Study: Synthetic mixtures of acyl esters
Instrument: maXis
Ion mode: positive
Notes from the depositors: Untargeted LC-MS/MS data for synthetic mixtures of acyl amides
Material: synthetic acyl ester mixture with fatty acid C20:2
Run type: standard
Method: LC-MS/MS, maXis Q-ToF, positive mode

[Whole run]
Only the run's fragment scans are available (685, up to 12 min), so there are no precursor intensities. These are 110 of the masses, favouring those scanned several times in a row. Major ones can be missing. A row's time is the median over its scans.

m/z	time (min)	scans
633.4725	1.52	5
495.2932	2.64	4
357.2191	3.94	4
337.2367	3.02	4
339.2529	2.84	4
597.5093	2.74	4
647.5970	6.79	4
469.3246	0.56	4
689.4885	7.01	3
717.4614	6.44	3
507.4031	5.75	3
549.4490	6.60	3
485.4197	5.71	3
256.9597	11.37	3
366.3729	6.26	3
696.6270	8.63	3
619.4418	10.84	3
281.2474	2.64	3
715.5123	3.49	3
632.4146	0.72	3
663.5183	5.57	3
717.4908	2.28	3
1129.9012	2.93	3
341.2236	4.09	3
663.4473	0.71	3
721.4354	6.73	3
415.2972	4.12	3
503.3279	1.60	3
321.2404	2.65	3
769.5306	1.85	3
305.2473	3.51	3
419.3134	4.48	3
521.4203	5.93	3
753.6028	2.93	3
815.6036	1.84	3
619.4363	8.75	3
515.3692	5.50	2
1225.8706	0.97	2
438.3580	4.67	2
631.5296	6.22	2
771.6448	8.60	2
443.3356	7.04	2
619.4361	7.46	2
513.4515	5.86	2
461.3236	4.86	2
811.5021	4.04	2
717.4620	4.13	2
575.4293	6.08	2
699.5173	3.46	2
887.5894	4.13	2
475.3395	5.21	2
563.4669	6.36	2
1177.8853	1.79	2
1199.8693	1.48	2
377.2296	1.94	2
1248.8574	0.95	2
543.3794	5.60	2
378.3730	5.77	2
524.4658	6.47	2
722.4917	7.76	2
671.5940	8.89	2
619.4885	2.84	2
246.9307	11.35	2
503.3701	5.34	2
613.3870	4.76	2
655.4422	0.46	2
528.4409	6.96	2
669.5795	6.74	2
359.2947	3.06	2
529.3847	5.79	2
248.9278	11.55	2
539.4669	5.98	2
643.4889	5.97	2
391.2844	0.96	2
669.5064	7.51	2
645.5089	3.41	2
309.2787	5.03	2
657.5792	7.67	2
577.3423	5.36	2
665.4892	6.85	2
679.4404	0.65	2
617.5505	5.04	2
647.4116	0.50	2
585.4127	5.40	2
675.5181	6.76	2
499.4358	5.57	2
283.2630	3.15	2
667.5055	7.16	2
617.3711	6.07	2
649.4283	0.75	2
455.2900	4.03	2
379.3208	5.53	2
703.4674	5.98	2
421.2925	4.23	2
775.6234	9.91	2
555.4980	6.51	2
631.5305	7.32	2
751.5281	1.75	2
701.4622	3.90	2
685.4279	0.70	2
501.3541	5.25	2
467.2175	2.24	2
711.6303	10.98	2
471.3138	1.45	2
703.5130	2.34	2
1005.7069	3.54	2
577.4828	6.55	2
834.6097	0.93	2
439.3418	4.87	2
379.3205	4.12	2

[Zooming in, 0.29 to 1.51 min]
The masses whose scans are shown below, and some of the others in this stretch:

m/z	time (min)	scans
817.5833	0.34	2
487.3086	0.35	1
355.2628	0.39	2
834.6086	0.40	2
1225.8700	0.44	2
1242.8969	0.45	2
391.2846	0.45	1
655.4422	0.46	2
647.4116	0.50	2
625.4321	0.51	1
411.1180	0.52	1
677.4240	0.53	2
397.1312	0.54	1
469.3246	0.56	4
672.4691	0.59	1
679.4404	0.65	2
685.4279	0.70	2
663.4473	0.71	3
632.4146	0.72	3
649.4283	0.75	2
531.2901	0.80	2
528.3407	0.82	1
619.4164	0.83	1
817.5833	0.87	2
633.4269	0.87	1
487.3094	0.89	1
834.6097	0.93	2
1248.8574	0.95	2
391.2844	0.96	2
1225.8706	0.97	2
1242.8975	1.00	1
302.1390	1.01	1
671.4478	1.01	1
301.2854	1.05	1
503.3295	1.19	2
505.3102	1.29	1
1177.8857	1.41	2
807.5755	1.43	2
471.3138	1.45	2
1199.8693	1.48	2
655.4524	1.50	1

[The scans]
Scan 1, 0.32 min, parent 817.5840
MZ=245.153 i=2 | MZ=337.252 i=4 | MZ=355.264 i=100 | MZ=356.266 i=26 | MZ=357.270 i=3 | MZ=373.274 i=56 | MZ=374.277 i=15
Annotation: The ion is C48H81O10+. (p = 1.00). Likely class: Steroids and steroid derivatives.
Peak formulas, by exact mass:
- 355.264 C24H35O2+
- 373.274 C24H37O3+

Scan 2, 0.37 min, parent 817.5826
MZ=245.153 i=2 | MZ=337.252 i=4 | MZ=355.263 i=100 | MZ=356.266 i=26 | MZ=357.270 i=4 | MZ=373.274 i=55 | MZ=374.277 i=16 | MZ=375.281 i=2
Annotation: The ion is C48H81O10+. (p = 1.00). Likely class: Steroids and steroid derivatives.
Peak formulas, by exact mass:
- 355.263 C24H35O2+
- 373.274 C24H37O3+

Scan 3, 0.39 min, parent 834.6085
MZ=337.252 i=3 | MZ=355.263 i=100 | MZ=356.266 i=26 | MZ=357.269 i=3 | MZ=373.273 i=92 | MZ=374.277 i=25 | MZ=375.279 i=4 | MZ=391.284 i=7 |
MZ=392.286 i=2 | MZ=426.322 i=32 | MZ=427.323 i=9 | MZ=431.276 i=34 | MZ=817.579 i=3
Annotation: The ion is C48H84NO10+. (p = 0.97). Likely class: Steroids and steroid derivatives.
Peak formulas, by exact mass:
- 355.263 C24H35O2+
- 373.273 C24H37O3+
- 391.284 C24H39O4+
- 426.322 C24H44NO5+

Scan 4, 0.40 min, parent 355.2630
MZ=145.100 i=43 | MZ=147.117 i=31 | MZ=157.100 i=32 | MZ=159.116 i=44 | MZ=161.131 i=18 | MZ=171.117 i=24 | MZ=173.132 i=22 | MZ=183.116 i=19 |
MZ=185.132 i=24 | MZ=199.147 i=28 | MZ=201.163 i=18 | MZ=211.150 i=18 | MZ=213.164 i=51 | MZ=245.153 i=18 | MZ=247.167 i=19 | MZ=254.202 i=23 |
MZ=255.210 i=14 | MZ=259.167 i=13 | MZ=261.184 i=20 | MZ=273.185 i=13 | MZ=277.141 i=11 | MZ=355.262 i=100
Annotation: The ion is C24H35O2+. (p = 1.00).
Peak formulas, by exact mass:
- 145.100 C11H13+
- 147.117 C11H15+
- 157.100 C12H13+
- 159.116 C12H15+
- 171.117 C13H15+
- 173.132 C13H17+
- 183.116 C14H15+
- 185.132 C14H17+
- 199.147 C15H19+
- 201.163 C15H21+
- 213.164 C16H21+
- 245.153 C16H21O2+
- 254.202 C19H26+•
- 255.210 C19H27+
- 261.184 C17H25O2+ loss of C7H10
- 273.185 C18H25O2+ loss of C6H10
- 355.262 C24H35O2+ precursor

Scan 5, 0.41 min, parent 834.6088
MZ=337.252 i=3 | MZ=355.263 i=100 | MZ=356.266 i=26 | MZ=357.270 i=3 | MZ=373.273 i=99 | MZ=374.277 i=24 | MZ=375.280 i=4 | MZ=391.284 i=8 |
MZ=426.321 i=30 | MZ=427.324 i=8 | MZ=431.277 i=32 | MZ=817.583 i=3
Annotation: The ion is C48H84NO10+. (p = 0.97). Likely class: Steroids and steroid derivatives.
Peak formulas, by exact mass:
- 355.263 C24H35O2+
- 373.273 C24H37O3+
- 391.284 C24H39O4+
- 426.321 C24H44NO5+
- 431.277 C26H39O5+

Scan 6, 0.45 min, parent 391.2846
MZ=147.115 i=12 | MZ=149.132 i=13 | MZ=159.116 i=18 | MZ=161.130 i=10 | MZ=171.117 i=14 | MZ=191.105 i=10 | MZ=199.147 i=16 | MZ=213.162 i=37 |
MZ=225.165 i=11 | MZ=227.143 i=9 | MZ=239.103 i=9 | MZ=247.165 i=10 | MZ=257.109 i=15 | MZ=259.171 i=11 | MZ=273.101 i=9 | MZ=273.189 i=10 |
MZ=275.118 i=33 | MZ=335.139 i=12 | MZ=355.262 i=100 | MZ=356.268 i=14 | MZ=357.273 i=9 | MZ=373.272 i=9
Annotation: The ion is C24H39O4+. (p = 1.00). Likely class: Steroids and steroid derivatives.
Peak formulas, by exact mass:
- 159.116 C12H15+
- 171.117 C13H15+
- 191.105 C12H15O2+
- 199.147 C15H19+
- 355.262 C24H35O2+ loss of 2 H2O
- 373.272 C24H37O3+ loss of H2O

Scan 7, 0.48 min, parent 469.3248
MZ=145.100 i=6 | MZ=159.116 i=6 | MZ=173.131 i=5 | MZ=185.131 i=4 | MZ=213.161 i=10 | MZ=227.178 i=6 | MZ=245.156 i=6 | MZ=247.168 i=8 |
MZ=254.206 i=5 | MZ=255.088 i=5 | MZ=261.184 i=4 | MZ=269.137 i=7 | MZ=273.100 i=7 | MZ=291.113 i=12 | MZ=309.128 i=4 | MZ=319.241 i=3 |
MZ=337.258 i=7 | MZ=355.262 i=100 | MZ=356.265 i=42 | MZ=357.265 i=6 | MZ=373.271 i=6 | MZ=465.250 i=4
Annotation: Small ions: 159.116 C12H15+. Formula: undetermined. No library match. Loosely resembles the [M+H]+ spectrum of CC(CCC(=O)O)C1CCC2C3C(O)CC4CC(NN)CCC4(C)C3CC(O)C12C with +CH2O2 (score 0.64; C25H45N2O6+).

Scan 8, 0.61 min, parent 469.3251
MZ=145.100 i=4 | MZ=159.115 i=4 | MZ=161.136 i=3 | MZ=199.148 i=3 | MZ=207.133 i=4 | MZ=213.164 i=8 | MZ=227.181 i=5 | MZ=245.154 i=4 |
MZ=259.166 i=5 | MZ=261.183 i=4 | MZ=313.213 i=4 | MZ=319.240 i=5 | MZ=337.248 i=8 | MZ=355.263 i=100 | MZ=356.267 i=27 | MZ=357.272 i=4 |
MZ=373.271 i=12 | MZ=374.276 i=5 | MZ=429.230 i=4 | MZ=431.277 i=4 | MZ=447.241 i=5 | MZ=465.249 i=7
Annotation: Formula: undetermined. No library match. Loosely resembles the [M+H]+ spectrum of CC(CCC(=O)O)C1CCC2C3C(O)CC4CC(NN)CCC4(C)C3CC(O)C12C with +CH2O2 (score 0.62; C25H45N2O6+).

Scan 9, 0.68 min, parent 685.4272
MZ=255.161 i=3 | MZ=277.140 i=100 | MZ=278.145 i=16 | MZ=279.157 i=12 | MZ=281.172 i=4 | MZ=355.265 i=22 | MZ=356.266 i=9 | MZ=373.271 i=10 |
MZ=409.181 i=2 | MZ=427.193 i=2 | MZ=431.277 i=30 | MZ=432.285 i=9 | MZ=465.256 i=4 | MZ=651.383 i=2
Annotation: Tentative composition C38H62NaO9+. (p = 0.61).
Peak formulas, by exact mass:
- 277.140 C14H22NaO4+
- 373.271 C22H38NaO3+

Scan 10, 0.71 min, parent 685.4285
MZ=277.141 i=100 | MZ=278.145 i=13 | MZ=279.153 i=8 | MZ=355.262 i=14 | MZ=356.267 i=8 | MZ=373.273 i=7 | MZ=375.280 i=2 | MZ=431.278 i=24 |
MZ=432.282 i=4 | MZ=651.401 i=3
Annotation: Tentative composition C38H62NaO9+. (p = 0.61).
Peak formulas, by exact mass:
- 277.141 C14H22NaO4+
- 373.273 C24H37O3+

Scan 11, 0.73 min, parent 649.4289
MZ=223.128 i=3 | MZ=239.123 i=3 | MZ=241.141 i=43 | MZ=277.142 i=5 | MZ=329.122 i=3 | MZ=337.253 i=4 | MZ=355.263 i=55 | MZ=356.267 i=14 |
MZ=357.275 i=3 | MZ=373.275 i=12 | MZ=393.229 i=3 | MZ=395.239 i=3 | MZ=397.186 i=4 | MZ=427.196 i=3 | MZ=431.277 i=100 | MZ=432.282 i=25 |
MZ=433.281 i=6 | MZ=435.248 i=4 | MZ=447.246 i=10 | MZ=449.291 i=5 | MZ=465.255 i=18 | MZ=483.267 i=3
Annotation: Formula: undetermined. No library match.

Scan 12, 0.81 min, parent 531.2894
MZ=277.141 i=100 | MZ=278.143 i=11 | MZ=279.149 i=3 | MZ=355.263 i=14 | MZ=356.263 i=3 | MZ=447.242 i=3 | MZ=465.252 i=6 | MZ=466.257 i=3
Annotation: The ion is C28H44NaO8+. (p = 0.99).
Peak formulas, by exact mass:
- 277.141 C14H22NaO4+
- 355.263 C24H35O2+

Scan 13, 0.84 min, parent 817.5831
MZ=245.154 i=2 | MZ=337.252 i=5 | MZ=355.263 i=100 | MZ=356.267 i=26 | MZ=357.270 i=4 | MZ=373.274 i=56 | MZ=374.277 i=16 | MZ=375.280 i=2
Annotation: The ion is C48H81O10+. (p = 1.00). Likely class: Steroids and steroid derivatives.
Peak formulas, by exact mass:
- 337.252 C24H33O+
- 355.263 C24H35O2+
- 373.274 C24H37O3+

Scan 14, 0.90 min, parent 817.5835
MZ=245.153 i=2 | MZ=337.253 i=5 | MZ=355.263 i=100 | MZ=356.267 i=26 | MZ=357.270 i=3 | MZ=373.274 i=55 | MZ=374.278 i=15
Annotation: The ion is C48H81O10+. (p = 1.00). Likely class: Steroids and steroid derivatives.
Peak formulas, by exact mass:
- 337.253 C24H33O+
- 355.263 C24H35O2+
- 373.274 C24H37O3+

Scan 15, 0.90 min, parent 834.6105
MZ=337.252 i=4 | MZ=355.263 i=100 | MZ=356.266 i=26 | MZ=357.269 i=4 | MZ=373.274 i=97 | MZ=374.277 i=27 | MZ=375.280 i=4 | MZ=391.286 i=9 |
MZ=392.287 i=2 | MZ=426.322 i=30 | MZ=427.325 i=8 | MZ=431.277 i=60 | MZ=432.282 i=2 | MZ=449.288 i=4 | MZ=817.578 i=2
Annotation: The ion is C48H84NO10+. (p = 0.97). Likely class: Steroids and steroid derivatives.
Peak formulas, by exact mass:
- 337.252 C24H33O+
- 355.263 C24H35O2+
- 373.274 C24H37O3+
- 426.322 C24H44NO5+
- 431.277 C26H39O5+
- 449.288 C26H41O6+

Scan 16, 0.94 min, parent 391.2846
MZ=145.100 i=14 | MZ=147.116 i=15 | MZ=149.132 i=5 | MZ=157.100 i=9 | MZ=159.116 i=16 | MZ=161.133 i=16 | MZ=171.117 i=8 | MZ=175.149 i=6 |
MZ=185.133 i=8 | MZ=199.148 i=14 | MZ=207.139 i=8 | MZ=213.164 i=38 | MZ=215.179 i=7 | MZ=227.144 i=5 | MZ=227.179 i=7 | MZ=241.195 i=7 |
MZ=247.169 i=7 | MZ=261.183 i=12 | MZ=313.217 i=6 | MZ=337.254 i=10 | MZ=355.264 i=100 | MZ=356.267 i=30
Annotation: The ion is C24H39O4+. (p = 1.00). Likely class: Steroids and steroid derivatives.
Peak formulas, by exact mass:
- 145.100 C11H13+
- 147.116 C11H15+
- 157.100 C12H13+
- 159.116 C12H15+
- 171.117 C13H15+
- 175.149 C13H19+
- 185.133 C14H17+
- 199.148 C15H19+
- 213.164 C16H21+
- 215.179 C16H23+
- 227.179 C17H23+
- 241.195 C18H25+
- 247.169 C16H23O2+
- 261.183 C17H25O2+
- 355.264 C24H35O2+ loss of 2 H2O

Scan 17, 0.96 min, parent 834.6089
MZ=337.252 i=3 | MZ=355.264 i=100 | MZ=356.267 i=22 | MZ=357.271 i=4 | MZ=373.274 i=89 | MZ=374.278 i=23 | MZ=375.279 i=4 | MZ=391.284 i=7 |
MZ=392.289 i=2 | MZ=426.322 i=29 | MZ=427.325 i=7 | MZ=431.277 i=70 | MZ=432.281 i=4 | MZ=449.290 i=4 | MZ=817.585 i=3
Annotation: The ion is C48H84NO10+. (p = 0.97). Likely class: Steroids and steroid derivatives.
Peak formulas, by exact mass:
- 355.264 C24H35O2+
- 373.274 C24H37O3+
- 391.284 C24H39O4+
- 426.322 C24H44NO5+
- 431.277 C26H39O5+
- 449.290 C26H41O6+

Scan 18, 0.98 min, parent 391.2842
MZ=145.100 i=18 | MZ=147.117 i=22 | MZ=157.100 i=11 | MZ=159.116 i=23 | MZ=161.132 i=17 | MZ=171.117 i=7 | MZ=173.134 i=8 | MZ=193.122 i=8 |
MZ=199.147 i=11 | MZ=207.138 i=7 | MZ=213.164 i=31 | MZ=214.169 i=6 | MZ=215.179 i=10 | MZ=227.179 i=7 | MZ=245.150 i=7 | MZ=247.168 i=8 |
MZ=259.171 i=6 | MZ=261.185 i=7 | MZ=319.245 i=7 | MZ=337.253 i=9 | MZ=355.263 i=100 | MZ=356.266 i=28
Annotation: The ion is C24H39O4+. (p = 1.00). Likely class: Steroids and steroid derivatives.
Peak formulas, by exact mass:
- 145.100 C11H13+
- 147.117 C11H15+
- 157.100 C12H13+
- 159.116 C12H15+
- 171.117 C13H15+
- 193.122 C12H17O2+
- 207.138 C13H19O2+
- 213.164 C16H21+
- 215.179 C16H23+
- 227.179 C17H23+
- 247.168 C16H23O2+
- 261.185 C17H25O2+
- 337.253 C24H33O+ loss of 3 H2O
- 355.263 C24H35O2+ loss of 2 H2O

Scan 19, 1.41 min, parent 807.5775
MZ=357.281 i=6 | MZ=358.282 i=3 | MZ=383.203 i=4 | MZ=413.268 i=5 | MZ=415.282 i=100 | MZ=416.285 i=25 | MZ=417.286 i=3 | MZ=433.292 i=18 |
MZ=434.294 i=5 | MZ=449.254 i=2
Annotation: The ion is C48H80NaO8+. (p = 0.97). Likely class: Steroids and steroid derivatives.
Peak formulas, by exact mass:
- 413.268 C26H37O4+
- 433.292 C24H42NaO5+

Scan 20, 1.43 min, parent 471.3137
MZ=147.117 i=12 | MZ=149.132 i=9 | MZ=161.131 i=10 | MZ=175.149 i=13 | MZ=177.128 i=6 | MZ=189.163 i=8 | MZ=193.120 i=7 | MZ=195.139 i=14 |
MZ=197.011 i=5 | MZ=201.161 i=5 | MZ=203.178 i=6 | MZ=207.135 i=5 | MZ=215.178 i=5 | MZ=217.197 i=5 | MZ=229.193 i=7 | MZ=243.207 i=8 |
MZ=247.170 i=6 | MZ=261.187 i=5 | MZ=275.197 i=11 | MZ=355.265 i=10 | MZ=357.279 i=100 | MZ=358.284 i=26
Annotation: Small ions: 147.117 C11H15+. Formula: undetermined. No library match.

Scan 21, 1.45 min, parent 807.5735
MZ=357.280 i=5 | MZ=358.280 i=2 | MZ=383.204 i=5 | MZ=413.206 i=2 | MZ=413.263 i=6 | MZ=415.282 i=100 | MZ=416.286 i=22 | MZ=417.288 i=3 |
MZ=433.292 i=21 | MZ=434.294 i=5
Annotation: The ion is C48H80NaO8+. (p = 1.00) Likely class: Steroids and steroid derivatives.

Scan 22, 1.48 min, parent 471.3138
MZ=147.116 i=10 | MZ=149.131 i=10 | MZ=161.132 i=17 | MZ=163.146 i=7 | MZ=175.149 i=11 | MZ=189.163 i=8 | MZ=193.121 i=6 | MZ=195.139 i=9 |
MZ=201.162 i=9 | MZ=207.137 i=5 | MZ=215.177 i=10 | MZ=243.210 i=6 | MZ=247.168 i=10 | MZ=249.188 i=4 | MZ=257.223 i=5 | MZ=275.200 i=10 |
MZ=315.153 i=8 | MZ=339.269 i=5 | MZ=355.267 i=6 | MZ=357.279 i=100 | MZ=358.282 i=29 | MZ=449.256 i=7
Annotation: Small ions: 147.116 C11H15+. Formula: undetermined. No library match.

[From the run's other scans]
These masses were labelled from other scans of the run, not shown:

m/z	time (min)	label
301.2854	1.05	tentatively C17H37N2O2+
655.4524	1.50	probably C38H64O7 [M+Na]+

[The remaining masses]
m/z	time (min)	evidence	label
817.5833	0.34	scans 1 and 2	C48H81O10+
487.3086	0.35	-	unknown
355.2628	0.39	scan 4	C24H35O2+
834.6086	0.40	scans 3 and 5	C48H84NO10+
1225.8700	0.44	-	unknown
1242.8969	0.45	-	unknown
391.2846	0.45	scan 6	C24H39O4+
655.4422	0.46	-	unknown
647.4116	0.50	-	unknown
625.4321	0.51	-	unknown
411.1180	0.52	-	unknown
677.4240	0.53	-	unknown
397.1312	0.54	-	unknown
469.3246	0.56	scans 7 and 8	unknown
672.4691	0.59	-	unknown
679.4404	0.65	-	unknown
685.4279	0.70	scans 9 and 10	tentatively C38H62NaO9+
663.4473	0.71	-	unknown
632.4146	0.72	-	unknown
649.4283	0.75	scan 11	unknown
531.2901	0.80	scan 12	C28H44NaO8+
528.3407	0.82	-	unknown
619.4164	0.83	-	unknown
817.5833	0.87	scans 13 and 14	C48H81O10+
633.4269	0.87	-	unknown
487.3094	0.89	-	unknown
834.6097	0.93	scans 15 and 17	C48H84NO10+
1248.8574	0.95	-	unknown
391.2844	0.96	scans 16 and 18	C24H39O4+
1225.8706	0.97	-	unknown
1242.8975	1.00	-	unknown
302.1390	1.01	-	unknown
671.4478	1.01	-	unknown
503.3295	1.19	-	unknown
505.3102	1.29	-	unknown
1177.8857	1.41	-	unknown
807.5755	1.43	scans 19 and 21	C48H80NaO8+
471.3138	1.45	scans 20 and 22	unknown
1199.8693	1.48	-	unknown